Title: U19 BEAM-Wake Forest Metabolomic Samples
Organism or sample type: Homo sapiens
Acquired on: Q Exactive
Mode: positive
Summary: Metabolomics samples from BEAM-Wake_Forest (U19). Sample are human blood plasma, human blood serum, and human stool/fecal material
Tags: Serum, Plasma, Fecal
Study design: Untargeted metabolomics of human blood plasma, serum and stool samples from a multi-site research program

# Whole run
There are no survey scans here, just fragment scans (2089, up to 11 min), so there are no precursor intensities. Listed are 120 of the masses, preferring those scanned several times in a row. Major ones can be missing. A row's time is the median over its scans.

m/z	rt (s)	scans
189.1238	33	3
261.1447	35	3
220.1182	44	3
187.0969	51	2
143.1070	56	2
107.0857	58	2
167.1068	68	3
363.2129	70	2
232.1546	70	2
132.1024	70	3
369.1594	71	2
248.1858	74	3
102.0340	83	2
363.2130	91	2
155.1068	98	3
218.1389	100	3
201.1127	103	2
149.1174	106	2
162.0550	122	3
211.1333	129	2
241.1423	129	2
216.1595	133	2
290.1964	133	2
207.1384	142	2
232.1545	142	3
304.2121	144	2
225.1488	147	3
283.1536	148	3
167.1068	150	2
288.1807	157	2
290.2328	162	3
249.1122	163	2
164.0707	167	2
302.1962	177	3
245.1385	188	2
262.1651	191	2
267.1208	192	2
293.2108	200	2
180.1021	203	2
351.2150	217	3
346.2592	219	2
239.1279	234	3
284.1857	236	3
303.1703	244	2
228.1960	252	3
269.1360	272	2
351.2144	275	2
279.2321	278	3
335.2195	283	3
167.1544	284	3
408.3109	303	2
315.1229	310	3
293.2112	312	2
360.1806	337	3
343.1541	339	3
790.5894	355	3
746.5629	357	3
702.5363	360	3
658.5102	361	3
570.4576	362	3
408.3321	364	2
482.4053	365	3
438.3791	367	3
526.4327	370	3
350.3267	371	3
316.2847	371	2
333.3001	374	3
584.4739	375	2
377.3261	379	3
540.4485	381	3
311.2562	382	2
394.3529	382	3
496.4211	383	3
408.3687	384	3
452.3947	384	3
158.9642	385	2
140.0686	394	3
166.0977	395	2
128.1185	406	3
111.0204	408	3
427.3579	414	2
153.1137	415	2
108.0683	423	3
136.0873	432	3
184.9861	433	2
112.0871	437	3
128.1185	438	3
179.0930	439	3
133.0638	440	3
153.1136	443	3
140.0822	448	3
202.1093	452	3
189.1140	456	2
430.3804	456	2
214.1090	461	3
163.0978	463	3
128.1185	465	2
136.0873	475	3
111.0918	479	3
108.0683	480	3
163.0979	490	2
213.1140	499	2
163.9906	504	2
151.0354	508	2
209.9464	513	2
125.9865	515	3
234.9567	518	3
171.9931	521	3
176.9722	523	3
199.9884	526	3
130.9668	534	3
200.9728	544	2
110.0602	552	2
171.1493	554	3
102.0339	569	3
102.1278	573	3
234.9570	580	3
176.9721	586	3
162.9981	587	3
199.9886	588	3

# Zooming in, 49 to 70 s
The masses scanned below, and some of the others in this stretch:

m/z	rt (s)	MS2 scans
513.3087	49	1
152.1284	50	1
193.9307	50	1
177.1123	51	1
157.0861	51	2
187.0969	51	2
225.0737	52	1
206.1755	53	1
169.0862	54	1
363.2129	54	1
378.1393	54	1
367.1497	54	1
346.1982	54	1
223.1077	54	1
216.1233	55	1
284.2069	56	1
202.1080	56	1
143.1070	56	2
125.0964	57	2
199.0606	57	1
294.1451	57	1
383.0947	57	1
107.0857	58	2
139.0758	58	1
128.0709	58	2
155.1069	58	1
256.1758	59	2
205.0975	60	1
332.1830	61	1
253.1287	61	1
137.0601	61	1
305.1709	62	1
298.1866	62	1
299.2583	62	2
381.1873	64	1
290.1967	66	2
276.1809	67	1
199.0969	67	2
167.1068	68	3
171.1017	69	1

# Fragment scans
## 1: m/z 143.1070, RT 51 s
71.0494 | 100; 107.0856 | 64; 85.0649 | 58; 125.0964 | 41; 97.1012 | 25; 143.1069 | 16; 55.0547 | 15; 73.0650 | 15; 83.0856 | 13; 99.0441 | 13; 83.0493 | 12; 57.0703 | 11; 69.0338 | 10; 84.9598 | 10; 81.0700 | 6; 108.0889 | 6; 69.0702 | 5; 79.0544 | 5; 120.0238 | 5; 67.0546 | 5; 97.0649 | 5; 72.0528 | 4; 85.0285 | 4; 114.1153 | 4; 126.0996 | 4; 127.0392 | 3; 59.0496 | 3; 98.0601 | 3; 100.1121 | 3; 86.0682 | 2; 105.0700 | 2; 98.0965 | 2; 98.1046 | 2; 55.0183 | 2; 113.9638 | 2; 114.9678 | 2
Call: Composition C8H15O2+; not identified further. (p = 1.00).
Peaks:
  m/z 143.1069 precursor
  m/z 125.0964 C8H13O+ (H2O lost)
  m/z 107.0856 C8H11+ (2 H2O lost)
  m/z 99.0441 C5H7O2+ (C3H8 lost)
  m/z 97.1012 C7H13+ (CH2O2 lost)
  m/z 97.0649 C6H9O+ (C2H6O lost)
  m/z 85.0649 C5H9O+ (C3H6O lost)
  m/z 85.0285 C4H5O2+ (C4H10 lost)
  m/z 83.0856 C6H11+ (C2H4O2 lost)
  m/z 83.0493 C5H7O+ (C3H8O lost)
  m/z 81.0700 C6H9+ (C2H6O2 lost)
  m/z 79.0544 C6H7+
  m/z 73.0650 C4H9O+ (C4H6O lost)
  m/z 71.0494 C4H7O+ (C4H8O lost)
  m/z 69.0702 C5H9+ (C3H6O2 lost)
  m/z 69.0338 C4H5O+ (C4H10O lost)
  m/z 67.0546 C5H7+ (C3H8O2 lost)
  m/z 57.0703 C4H9+ (C4H6O2 lost)
  m/z 55.0547 C4H7+ (C4H8O2 lost)

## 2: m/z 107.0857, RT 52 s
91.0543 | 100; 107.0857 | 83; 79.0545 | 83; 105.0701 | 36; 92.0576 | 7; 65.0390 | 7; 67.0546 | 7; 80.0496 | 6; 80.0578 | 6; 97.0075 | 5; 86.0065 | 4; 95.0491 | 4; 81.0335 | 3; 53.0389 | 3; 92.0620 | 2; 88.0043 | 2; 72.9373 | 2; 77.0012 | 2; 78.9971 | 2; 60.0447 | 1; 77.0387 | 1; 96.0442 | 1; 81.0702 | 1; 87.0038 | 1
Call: Composition C8H11+; not identified further. (p = 1.00).
Peaks:
  m/z 107.0857 precursor
  m/z 91.0543 C7H7+ (CH4 lost)
  m/z 79.0545 C6H7+ (C2H4 lost)
  m/z 67.0546 C5H7+ (C3H4 lost)
  m/z 65.0390 C5H5+ (C3H6 lost)
Structure candidates for C8H12O [M+H-H2O]+, most likely first:
  2,5-dimethylcyclohexa-2,4-dien-1-ol, CC1=CC=C(C)C(O)C1: 7%
  1,5-dimethylcyclohexa-2,4-dien-1-ol, CC1=CC=CC(C)(O)C1: 6%
  1,4-dimethylcyclohexa-2,4-dien-1-ol, CC1=CCC(C)(O)C=C1: 5%
  other: 82%

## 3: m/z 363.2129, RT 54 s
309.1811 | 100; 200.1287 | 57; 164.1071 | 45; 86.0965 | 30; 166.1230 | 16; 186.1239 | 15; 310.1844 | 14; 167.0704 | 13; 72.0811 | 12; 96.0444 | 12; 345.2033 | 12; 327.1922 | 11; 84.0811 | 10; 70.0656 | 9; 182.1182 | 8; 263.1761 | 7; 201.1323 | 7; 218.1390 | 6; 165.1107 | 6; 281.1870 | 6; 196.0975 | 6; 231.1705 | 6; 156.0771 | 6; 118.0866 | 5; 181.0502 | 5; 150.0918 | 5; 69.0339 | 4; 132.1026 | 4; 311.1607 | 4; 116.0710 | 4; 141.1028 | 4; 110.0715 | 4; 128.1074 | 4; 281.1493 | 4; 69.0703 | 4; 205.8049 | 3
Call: C16H31N2O7+; most likely C16H30N2O7 as [M+H]+. No structure assigned. (p = 0.96).
Peaks:
  m/z 345.2033 C16H29N2O6+ (H2O lost)
  m/z 327.1922 C16H27N2O5+ (2 H2O lost)
  m/z 311.1607 C15H23N2O5+
  m/z 309.1811 C16H25N2O4+ (3 H2O lost)
  m/z 281.1870 C15H25N2O3+
  m/z 263.1761 C15H23N2O2+
  m/z 231.1705 C11H23N2O3+ (C5H8O4 lost)
  m/z 218.1390 C10H20NO4+ (C6H11NO3 lost)
  m/z 200.1287 C10H18NO3+ (C6H13NO4 lost)
  m/z 196.0975 C10H14NO3+
  m/z 182.1182 C10H16NO2+ (C6H15NO5 lost)
  m/z 181.0502 C9H9O4+
  m/z 167.0704 C9H11O3+
  m/z 166.1230 C10H16NO+ (C6H15NO6 lost)
  m/z 164.1071 C10H14NO+
  m/z 150.0918 C9H12NO+
  m/z 132.1026 C6H14NO2+
  m/z 118.0866 C5H12NO2+
  m/z 116.0710 C5H10NO2+
  m/z 96.0444 C5H6NO+
  m/z 86.0965 C5H12N+
  m/z 84.0811 C5H10N+
  m/z 72.0811 C4H10N+
  m/z 70.0656 C4H8N+
  m/z 69.0339 C4H5O+

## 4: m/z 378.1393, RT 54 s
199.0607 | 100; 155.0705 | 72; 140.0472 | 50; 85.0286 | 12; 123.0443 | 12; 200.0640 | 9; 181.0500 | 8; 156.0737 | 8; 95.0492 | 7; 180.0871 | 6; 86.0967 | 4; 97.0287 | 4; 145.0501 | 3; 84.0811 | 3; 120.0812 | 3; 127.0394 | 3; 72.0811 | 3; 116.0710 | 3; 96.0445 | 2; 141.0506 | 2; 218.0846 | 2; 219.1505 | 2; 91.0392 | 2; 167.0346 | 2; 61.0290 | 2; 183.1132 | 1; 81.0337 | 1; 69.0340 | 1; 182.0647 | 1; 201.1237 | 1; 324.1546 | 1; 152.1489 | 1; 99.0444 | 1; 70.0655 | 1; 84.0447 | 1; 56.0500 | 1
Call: [M+NH4]+ of C15H20O10: Glucosyringic acid, COc1cc(C(=O)O)cc(OC)c1OC1OC(CO)C(O)C(O)C1O, or an isomer much like it. (p = 0.94).
Peaks:
  m/z 199.0607 C9H11O5+ (C6H13NO5 lost)
  m/z 181.0500 C9H9O4+ (C6H15NO6 lost)
  m/z 180.0871 C6H14NO5+ (C9H10O5 lost)
  m/z 155.0705 C8H11O3+
  m/z 140.0472 C7H8O3+•
  m/z 123.0443 C7H7O2+
  m/z 95.0492 C6H7O+
  m/z 85.0286 C4H5O2+
Structure candidates for C15H20O10 [M+NH4]+, most likely first:
  Glucosyringic acid, COc1cc(C(=O)O)cc(OC)c1OC1OC(CO)C(O)C(O)C1O: 40%
  Benzoic acid + 1O, 2MeO, O-Hex, COc1cc(C(=O)OC2OC(CO)C(O)C(O)C2O)cc(OC)c1O: 12%
  other: 48%

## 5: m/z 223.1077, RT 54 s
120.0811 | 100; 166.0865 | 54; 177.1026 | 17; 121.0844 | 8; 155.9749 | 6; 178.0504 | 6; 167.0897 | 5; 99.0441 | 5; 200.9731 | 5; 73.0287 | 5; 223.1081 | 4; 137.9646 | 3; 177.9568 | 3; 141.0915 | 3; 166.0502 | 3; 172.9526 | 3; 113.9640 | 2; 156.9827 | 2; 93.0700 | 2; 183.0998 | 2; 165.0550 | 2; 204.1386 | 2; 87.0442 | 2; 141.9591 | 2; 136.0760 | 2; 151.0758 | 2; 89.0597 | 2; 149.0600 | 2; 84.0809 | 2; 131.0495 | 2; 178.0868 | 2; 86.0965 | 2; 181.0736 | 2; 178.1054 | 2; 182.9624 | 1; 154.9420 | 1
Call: Formula C11H14N2O3, ion [M+H]+. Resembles Glycyl-L-phenylalanine (NCC(=O)NC(Cc1ccccc1)C(=O)O) but not peak for peak; possibly an isomer.
Peaks:
  m/z 223.1081 precursor
  m/z 177.1026 C10H13N2O+ (CH2O2 lost)
  m/z 166.0865 C9H12NO2+ (C2H3NO lost)
  m/z 165.0550 C9H9O3+ (C2H6N2 lost)
  m/z 149.0600 C9H9O2+ (C2H6N2O lost)
  m/z 131.0495 C9H7O+ (C2H8N2O2 lost)
  m/z 120.0811 C8H10N+ (C3H5NO3 lost)
  m/z 93.0700 C7H9+ (C4H6N2O3 lost)

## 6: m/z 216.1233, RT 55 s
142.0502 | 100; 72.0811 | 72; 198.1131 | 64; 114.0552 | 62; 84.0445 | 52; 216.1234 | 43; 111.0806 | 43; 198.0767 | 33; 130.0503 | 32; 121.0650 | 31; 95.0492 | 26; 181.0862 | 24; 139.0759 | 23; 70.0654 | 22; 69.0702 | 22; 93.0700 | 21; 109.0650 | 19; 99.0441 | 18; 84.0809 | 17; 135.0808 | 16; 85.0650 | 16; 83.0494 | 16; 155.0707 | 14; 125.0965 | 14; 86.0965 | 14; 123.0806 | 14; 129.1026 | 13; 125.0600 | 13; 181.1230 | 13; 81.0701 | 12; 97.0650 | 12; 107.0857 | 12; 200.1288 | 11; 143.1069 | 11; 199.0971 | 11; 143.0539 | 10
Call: C10H18NO4+; most likely C10H17NO4 as [M+H]+. No structure assigned. (p = 0.91).
Peaks:
  m/z 216.1234 precursor
  m/z 199.0971 C10H15O4+ (NH3 lost)
  m/z 198.1131 C10H16NO3+ (H2O lost)
  m/z 181.0862 C10H13O3+ (H2O + NH3 lost)
  m/z 155.0707 C8H11O3+ (C2H7NO lost)
  m/z 143.1069 C8H15O2+ (C2H3NO2 lost)
  m/z 142.0502 C6H8NO3+ (C4H10O lost)
  m/z 139.0759 C8H11O2+ (C2H7NO2 lost)
  m/z 135.0808 C9H11O+
  m/z 130.0503 C5H8NO3+ (C5H10O lost)
  m/z 125.0965 C8H13O+ (C2H5NO3 lost)
  m/z 125.0600 C7H9O2+ (C3H9NO2 lost)
  m/z 123.0806 C8H11O+ (C2H7NO3 lost)
  m/z 121.0650 C8H9O+
  m/z 114.0552 C5H8NO2+ (C5H10O2 lost)
  m/z 111.0806 C7H11O+ (C3H7NO3 lost)
  m/z 109.0650 C7H9O+ (C3H9NO3 lost)
  m/z 107.0857 C8H11+ (C2H7NO4 lost)
  m/z 99.0441 C5H7O2+ (C5H11NO2 lost)
  m/z 97.0650 C6H9O+ (C4H9NO3 lost)
  m/z 95.0492 C6H7O+ (C4H11NO3 lost)
  m/z 93.0700 C7H9+ (C3H9NO4 lost)
  m/z 86.0965 C5H12N+ (C5H6O4 lost)
  m/z 85.0650 C5H9O+ (C5H9NO3 lost)
  m/z 84.0809 C5H10N+ (C5H8O4 lost)
  m/z 84.0445 C4H6NO+ (C6H12O3 lost)
  m/z 83.0494 C5H7O+ (C5H11NO3 lost)
  m/z 81.0701 C6H9+ (C4H9NO4 lost)
  m/z 72.0811 C4H10N+ (C6H8O4 lost)
  m/z 70.0654 C4H8N+ (C6H10O4 lost)
  m/z 69.0702 C5H9+ (C5H9NO4 lost)

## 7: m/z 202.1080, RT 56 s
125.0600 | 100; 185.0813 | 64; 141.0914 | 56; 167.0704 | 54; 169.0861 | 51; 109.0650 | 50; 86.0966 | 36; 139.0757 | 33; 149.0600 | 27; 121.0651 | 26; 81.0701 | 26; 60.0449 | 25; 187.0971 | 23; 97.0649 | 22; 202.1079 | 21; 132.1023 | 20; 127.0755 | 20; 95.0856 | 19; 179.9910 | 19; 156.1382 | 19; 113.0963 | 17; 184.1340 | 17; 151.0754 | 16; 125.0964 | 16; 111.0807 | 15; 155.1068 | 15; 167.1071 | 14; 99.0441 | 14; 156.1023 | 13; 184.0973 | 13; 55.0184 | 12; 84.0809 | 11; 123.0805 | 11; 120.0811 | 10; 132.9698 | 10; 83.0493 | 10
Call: Composition C9H16NO4+; not identified further. (p = 0.98).
Peaks:
  m/z 202.1079 precursor
  m/z 185.0813 C9H13O4+ (NH3 lost)
  m/z 184.0973 C9H14NO3+ (H2O lost)
  m/z 167.0704 C9H11O3+ (H2O + NH3 lost)
  m/z 156.1023 C8H14NO2+ (CH2O2 lost)
  m/z 149.0600 C9H9O2+ (2 H2O + NH3 lost)
  m/z 141.0914 C8H13O2+ (CH3NO2 lost)
  m/z 139.0757 C8H11O2+ (CH5NO2 lost)
  m/z 127.0755 C7H11O2+ (C2H5NO2 lost)
  m/z 125.0964 C8H13O+ (CH3NO3 lost)
  m/z 125.0600 C7H9O2+ (C2H7NO2 lost)
  m/z 123.0805 C8H11O+ (CH5NO3 lost)
  m/z 121.0651 C8H9O+
  m/z 113.0963 C7H13O+ (C2H3NO3 lost)
  m/z 111.0807 C7H11O+ (C2H5NO3 lost)
  m/z 109.0650 C7H9O+ (C2H7NO3 lost)
  m/z 99.0441 C5H7O2+ (C4H9NO2 lost)
  m/z 97.0649 C6H9O+ (C3H7NO3 lost)
  m/z 95.0856 C7H11+ (C2H5NO4 lost)
  m/z 83.0493 C5H7O+ (C4H9NO3 lost)
  m/z 81.0701 C6H9+ (C3H7NO4 lost)
  m/z 55.0184 C3H3O+ (C6H13NO3 lost)

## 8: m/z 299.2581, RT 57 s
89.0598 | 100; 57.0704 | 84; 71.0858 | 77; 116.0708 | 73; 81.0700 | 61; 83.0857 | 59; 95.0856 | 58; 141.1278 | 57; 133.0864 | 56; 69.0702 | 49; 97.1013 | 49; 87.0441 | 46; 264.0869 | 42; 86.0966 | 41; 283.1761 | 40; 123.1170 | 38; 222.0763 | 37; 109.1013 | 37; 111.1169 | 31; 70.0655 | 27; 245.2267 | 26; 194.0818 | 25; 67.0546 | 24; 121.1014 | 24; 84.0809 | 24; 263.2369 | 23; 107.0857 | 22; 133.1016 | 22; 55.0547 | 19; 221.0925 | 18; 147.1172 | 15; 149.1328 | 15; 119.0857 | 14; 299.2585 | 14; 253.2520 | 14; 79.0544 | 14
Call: Mass differences fit 2 H2O to 263.2369, CH2O2 to 253.2520, 3 H2O to 245.2267. By mass alone: 141.1278 C9H17O+, 133.0864 C6H13O3+, 123.1170 C9H15+, 111.1169 C8H15+, 109.1013 C8H13+, 97.1013 C7H13+, 95.0856 C7H11+, 89.0598 C4H9O2+, 87.0441 C4H7O2+, 86.0966 C5H12N+, 84.0809 C5H10N+, 83.0857 C6H11+, 81.0700 C6H9+, 79.0544 C6H7+, 71.0858 C5H11+, 70.0655 C4H8N+, 69.0702 C5H9+, 67.0546 C5H7+, 57.0704 C4H9+, 55.0547 C4H7+. Commonly read as 133.0864 (polyethylene glycol unit), 89.0598 (polyethylene glycol unit), 86.0966 (leucine or isoleucine immonium), though other structures fit. Formula: undetermined. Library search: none.

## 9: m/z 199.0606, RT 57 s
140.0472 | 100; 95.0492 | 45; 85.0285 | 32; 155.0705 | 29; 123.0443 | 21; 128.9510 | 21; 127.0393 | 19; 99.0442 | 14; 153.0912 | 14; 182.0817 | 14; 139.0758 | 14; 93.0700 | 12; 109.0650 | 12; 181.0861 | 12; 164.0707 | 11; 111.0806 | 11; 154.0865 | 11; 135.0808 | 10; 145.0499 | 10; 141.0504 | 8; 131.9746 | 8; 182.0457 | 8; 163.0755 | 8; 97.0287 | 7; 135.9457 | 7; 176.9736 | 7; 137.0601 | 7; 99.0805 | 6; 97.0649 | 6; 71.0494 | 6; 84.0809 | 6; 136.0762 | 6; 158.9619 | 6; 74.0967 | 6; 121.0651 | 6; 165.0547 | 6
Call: C9H11O5+; most likely C9H10O5 as [M+H]+. No structure assigned. (p = 0.97).
Peaks:
  m/z 155.0705 C8H11O3+ (CO2 lost)
  m/z 145.0499 C6H9O4+ (C3H2O lost)
  m/z 140.0472 C7H8O3+•
  m/z 137.0601 C8H9O2+ (CH2O3 lost)
  m/z 127.0393 C6H7O3+ (C3H4O2 lost)
  m/z 123.0443 C7H7O2+ (C2H4O3 lost)
  m/z 121.0651 C8H9O+ (CH2O4 lost)
  m/z 111.0806 C7H11O+ (C2O4 lost)
  m/z 109.0650 C7H9O+ (C2H2O4 lost)
  m/z 99.0805 C6H11O+ (C3O4 lost)
  m/z 99.0442 C5H7O2+ (C4H4O3 lost)
  m/z 97.0649 C6H9O+ (C3H2O4 lost)
  m/z 97.0287 C5H5O2+ (C4H6O3 lost)
  m/z 95.0492 C6H7O+ (C3H4O4 lost)
  m/z 93.0700 C7H9+ (C2H2O5 lost)
  m/z 85.0285 C4H5O2+ (C5H6O3 lost)
  m/z 71.0494 C4H7O+ (C5H4O4 lost)
Structure candidates for C9H10O5 [M+H]+, most likely first:
  Syringic acid, COc1cc(C(=O)O)cc(OC)c1O: 15%
  3-Hydroxy-4,5-dimethoxybenzoic acid, COc1cc(C(=O)O)cc(O)c1OC: 10%
  other: 75%

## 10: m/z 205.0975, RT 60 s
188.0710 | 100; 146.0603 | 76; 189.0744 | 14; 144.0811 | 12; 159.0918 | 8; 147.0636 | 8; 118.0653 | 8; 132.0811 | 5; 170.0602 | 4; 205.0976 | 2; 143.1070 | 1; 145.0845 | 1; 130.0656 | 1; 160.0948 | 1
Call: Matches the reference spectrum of Tryptophan. Formula C11H12N2O2, ion [M+H]+, structure NC(Cc1c[nH]c2ccccc12)C(=O)O. Ambiguous: O=C(O)CNCc1c[nH]c2ccccc12 fits too.
Peaks:
  m/z 205.0976 precursor
  m/z 188.0710 C11H10NO2+ (NH3 lost)
  m/z 170.0602 C11H8NO+ (H2O + NH3 lost)
  m/z 159.0918 C10H11N2+ (CH2O2 lost)
  m/z 146.0603 C9H8NO+ (C2H5NO lost)
  m/z 144.0811 C10H10N+ (CH3NO2 lost)
  m/z 132.0811 C9H10N+ (C2H3NO2 lost)
  m/z 130.0656 C9H8N+ (C2H5NO2 lost)
  m/z 118.0653 C8H8N+ (C3H5NO2 lost)

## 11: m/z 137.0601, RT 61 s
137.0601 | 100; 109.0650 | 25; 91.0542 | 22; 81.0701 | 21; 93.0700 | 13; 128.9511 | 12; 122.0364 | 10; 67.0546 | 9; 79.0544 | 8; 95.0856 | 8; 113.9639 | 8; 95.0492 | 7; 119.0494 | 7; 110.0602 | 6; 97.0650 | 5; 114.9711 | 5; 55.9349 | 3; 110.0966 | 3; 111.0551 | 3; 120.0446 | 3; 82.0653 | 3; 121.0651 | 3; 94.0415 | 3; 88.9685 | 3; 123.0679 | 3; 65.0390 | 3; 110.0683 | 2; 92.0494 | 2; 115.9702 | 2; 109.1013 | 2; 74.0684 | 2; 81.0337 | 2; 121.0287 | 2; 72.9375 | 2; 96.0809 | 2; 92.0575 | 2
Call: Composition C8H9O2+; not identified further. May be an in-source fragment. (p = 1.00).
Peaks:
  m/z 137.0601 precursor
  m/z 122.0364 C7H6O2+•
  m/z 121.0287 C7H5O2+ (CH4 lost)
  m/z 119.0494 C8H7O+ (H2O lost)
  m/z 109.0650 C7H9O+ (CO lost)
  m/z 95.0492 C6H7O+ (C2H2O lost)
  m/z 94.0415 C6H6O+•
  m/z 93.0700 C7H9+ (CO2 lost)
  m/z 91.0542 C7H7+ (CH2O2 lost)
  m/z 81.0701 C6H9+ (C2O2 lost)
  m/z 81.0337 C5H5O+ (C3H4O lost)
  m/z 79.0544 C6H7+ (C2H2O2 lost)
  m/z 67.0546 C5H7+ (C3H2O2 lost)
  m/z 65.0390 C5H5+ (C3H4O2 lost)

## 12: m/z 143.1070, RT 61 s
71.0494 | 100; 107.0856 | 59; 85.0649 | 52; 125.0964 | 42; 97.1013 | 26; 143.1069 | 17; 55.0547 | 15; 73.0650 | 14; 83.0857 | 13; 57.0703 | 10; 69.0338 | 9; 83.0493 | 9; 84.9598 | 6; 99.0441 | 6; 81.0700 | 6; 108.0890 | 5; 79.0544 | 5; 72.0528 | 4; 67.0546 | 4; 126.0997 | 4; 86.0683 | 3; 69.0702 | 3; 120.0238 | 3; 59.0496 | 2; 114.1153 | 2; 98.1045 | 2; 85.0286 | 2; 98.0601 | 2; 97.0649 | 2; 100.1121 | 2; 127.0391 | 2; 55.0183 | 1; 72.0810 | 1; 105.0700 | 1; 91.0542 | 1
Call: Composition C8H15O2+; not identified further. (p = 1.00).
Peaks:
  m/z 143.1069 precursor
  m/z 125.0964 C8H13O+ (H2O lost)
  m/z 107.0856 C8H11+ (2 H2O lost)
  m/z 99.0441 C5H7O2+ (C3H8 lost)
  m/z 97.1013 C7H13+ (CH2O2 lost)
  m/z 85.0649 C5H9O+ (C3H6O lost)
  m/z 83.0857 C6H11+ (C2H4O2 lost)
  m/z 83.0493 C5H7O+ (C3H8O lost)
  m/z 81.0700 C6H9+ (C2H6O2 lost)
  m/z 79.0544 C6H7+
  m/z 73.0650 C4H9O+ (C4H6O lost)
  m/z 71.0494 C4H7O+ (C4H8O lost)
  m/z 69.0338 C4H5O+ (C4H10O lost)
  m/z 67.0546 C5H7+ (C3H8O2 lost)
  m/z 57.0703 C4H9+ (C4H6O2 lost)
  m/z 55.0547 C4H7+ (C4H8O2 lost)

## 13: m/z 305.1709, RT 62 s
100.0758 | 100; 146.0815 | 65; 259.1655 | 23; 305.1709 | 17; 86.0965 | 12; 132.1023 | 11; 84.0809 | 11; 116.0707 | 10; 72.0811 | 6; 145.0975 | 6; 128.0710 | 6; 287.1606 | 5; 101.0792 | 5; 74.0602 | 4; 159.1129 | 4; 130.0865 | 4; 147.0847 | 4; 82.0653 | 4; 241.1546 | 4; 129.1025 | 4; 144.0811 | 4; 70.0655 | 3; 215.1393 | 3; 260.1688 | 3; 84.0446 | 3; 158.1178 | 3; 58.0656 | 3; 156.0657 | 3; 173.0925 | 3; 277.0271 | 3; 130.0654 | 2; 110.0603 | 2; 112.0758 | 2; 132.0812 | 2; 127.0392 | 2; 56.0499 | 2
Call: C13H25N2O6+; most likely C13H24N2O6 as [M+H]+. No structure assigned. (p = 0.98).
Peaks:
  m/z 305.1709 precursor
  m/z 287.1606 C13H23N2O5+ (H2O lost)
  m/z 259.1655 C12H23N2O4+ (CH2O2 lost)
  m/z 159.1129 C7H15N2O2+ (C6H10O4 lost)
  m/z 146.0815 C6H12NO3+ (C7H13NO3 lost)
  m/z 145.0975 C6H13N2O2+ (C7H12O4 lost)
  m/z 132.1023 C6H14NO2+ (C7H11NO4 lost)
  m/z 130.0865 C6H12NO2+ (C7H13NO4 lost)
  m/z 128.0710 C6H10NO2+ (C7H15NO4 lost)
  m/z 116.0707 C5H10NO2+ (C8H15NO4 lost)
  m/z 100.0758 C5H10NO+
  m/z 86.0965 C5H12N+
  m/z 84.0809 C5H10N+
  m/z 74.0602 C3H8NO+
  m/z 72.0811 C4H10N+
Structure candidates for C13H24N2O6 [M+H]+, most likely first:
  CCC(C)C(NC(=O)C(NC(C)C(=O)O)C(C)O)C(=O)O (in silico): 5%
  CCC(C)C(NC(=O)C(C)NC(C(=O)O)C(C)O)C(=O)O (in silico): 5%
  other: 90%

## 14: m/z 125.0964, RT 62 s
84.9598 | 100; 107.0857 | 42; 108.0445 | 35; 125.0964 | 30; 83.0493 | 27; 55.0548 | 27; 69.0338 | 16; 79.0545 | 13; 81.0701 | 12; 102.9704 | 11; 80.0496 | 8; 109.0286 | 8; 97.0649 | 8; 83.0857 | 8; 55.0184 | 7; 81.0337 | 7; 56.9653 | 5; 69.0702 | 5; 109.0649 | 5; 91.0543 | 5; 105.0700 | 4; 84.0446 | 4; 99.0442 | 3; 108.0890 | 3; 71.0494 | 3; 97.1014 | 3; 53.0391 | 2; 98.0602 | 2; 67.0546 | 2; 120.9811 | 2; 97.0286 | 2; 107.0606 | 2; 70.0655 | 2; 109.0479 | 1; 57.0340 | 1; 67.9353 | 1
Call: C8H13O+; most likely C8H12O as [M+H]+. No structure assigned.

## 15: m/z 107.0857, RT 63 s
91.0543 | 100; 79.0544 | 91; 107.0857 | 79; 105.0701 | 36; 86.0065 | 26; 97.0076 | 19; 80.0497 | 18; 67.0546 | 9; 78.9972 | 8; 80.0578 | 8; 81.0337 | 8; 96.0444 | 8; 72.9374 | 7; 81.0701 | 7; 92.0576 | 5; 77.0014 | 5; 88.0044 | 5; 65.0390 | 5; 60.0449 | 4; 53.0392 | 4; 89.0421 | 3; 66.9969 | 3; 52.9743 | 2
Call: Appears at about the same time as scan 14, and the two masses fit one molecule, C8H12O, as [M+H]+ there and [M+H-H2O]+ here. That would make the ion C8H11+.
Peaks:
  m/z 107.0857 precursor
  m/z 91.0543 C7H7+ (CH4 lost)
  m/z 81.0701 C6H9+ (C2H2 lost)
  m/z 79.0544 C6H7+ (C2H4 lost)
  m/z 67.0546 C5H7+ (C3H4 lost)
  m/z 65.0390 C5H5+ (C3H6 lost)

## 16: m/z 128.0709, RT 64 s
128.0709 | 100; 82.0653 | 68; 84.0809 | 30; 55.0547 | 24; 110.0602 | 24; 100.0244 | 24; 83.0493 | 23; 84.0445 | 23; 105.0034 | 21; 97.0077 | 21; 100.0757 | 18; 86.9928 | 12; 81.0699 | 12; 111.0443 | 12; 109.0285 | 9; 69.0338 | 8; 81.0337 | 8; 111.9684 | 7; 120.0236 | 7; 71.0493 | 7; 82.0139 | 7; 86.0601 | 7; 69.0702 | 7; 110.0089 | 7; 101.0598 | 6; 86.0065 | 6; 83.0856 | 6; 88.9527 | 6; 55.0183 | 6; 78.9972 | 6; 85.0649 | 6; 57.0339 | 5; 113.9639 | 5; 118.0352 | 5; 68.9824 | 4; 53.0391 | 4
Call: C6H10NO2+; most likely C6H9NO2 as [M+H]+. No structure assigned. (p = 0.76).
Peaks:
  m/z 128.0709 precursor
  m/z 111.0443 C6H7O2+ (NH3 lost)
  m/z 110.0602 C6H8NO+ (H2O lost)
  m/z 101.0598 C5H9O2+ (HCN lost)
  m/z 100.0757 C5H10NO+ (CO lost)
  m/z 86.0601 C4H8NO+ (C2H2O lost)
  m/z 85.0649 C5H9O+ (HNCO lost)
  m/z 84.0809 C5H10N+ (CO2 lost)
  m/z 84.0445 C4H6NO+ (C2H4O lost)
  m/z 83.0493 C5H7O+ (CH3NO lost)
  m/z 82.0653 C5H8N+ (CH2O2 lost)
  m/z 81.0337 C5H5O+ (CH5NO lost)
  m/z 71.0493 C4H7O+ (C2H3NO lost)
  m/z 69.0702 C5H9+ (CHNO2 lost)
  m/z 69.0338 C4H5O+ (C2H5NO lost)
  m/z 57.0339 C3H5O+ (C3H5NO lost)
  m/z 55.0547 C4H7+ (C2H3NO2 lost)
  m/z 55.0183 C3H3O+ (C3H7NO lost)
  m/z 53.0391 C4H5+ (C2H5NO2 lost)
Structure candidates for C6H11NO3 [M+H-H2O]+, most likely first:
  Allysine, NC(CCCC=O)C(=O)O: 10%
  5-oxo-norleucine, CC(=O)CCC(N)C(=O)O: 5%
  other: 85%

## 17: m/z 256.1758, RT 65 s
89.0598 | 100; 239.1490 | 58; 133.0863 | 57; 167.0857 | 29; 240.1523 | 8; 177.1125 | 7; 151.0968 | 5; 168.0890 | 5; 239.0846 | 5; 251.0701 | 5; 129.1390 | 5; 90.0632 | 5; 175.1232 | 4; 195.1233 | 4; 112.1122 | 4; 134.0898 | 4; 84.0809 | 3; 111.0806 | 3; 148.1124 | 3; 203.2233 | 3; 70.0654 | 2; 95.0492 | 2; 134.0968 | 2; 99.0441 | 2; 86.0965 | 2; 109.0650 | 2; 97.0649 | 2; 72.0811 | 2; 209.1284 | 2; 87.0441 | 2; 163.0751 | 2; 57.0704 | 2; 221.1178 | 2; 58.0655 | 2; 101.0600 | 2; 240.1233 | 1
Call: Likely pentaethylene glycol, OCCOCCOCCOCCOCCO or a close isomer (C10H22O6, [M+NH4]+). (p = 0.80).
Peaks:
  m/z 239.1490 C10H23O6+ (NH3 lost)
  m/z 177.1125 C8H17O4+
  m/z 151.0968 C6H15O4+ (C4H11NO2 lost)
  m/z 133.0863 C6H13O3+
  m/z 89.0598 C4H9O2+
Structure candidates for C10H22O6 [M+NH4]+, most likely first:
  pentaethylene glycol, OCCOCCOCCOCCOCCO: 43%
  other: 57%

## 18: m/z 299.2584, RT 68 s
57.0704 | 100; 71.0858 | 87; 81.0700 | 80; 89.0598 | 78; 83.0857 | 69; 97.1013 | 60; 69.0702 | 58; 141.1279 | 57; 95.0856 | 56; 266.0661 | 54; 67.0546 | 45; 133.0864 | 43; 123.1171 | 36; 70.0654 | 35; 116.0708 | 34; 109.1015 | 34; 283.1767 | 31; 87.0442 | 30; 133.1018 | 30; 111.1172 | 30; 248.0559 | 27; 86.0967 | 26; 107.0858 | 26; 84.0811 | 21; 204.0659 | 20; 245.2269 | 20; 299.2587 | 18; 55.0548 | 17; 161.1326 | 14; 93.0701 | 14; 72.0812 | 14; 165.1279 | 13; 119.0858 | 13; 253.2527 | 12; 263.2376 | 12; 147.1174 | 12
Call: Mass differences fit 2 H2O to 263.2376, CH2O2 to 253.2527, 3 H2O to 245.2269. By mass alone: 141.1279 C9H17O+, 133.0864 C6H13O3+, 123.1171 C9H15+, 111.1172 C8H15+, 109.1015 C8H13+, 97.1013 C7H13+, 95.0856 C7H11+, 93.0701 C7H9+, 89.0598 C4H9O2+, 87.0442 C4H7O2+, 86.0967 C5H12N+, 84.0811 C5H10N+, 83.0857 C6H11+, 81.0700 C6H9+, 72.0812 C4H10N+, 71.0858 C5H11+, 70.0654 C4H8N+, 69.0702 C5H9+, 67.0546 C5H7+, 57.0704 C4H9+. Commonly read as 133.0864 (polyethylene glycol unit), 89.0598 (polyethylene glycol unit), 86.0967 (leucine or isoleucine immonium), though other structures fit. Formula: undetermined. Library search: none.

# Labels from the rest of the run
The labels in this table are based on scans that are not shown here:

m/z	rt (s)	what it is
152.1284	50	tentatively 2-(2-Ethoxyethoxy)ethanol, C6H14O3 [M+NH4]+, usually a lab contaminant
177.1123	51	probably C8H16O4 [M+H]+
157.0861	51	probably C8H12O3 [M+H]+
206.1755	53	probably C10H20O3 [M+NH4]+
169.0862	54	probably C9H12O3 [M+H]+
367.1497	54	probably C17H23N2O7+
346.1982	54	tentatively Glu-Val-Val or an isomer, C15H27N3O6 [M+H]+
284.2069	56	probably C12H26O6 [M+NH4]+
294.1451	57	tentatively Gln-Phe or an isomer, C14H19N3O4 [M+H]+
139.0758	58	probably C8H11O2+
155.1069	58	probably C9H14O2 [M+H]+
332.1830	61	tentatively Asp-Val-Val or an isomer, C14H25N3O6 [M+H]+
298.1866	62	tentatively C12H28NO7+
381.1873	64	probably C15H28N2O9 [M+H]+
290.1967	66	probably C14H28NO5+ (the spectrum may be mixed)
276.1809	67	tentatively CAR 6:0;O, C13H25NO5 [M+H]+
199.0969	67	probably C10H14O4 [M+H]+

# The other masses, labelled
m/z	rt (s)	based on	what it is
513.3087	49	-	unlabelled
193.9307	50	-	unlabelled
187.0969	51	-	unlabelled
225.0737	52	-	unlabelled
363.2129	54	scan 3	probably C16H30N2O7 [M+H]+
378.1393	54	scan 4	Glucosyringic acid or an isomer, C15H20O10 [M+NH4]+
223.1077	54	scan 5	tentatively Glycyl-L-phenylalanine or an isomer, C11H14N2O3 [M+H]+
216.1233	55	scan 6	probably C10H17NO4 [M+H]+
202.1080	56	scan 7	C9H16NO4+
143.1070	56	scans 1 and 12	C8H15O2+
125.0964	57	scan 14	probably C8H12O [M+H]+
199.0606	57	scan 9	probably C9H10O5 [M+H]+
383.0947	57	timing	probably [M+Na]+ of the molecule that gives 378.1393 (Glucosyringic acid or an isomer)
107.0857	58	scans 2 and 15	C8H11+
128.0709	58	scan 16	probably C6H9NO2 [M+H]+
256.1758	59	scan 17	likely pentaethylene glycol or an isomer, C10H22O6 [M+NH4]+, usually a lab contaminant
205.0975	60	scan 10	putatively Tryptophan or an isomer, C11H12N2O2 [M+H]+
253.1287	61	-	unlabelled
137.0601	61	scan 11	C8H9O2+
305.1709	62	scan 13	probably C13H24N2O6 [M+H]+
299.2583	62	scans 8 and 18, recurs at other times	unlabelled (perhaps background, or a peak's tail)
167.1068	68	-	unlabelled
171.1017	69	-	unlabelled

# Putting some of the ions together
- At 54 s, 2 masses probably come from one molecule, Glucosyringic acid or an isomer (C15H20O10): 378.1393 [M+NH4]+ and 383.0947 [M+Na]+.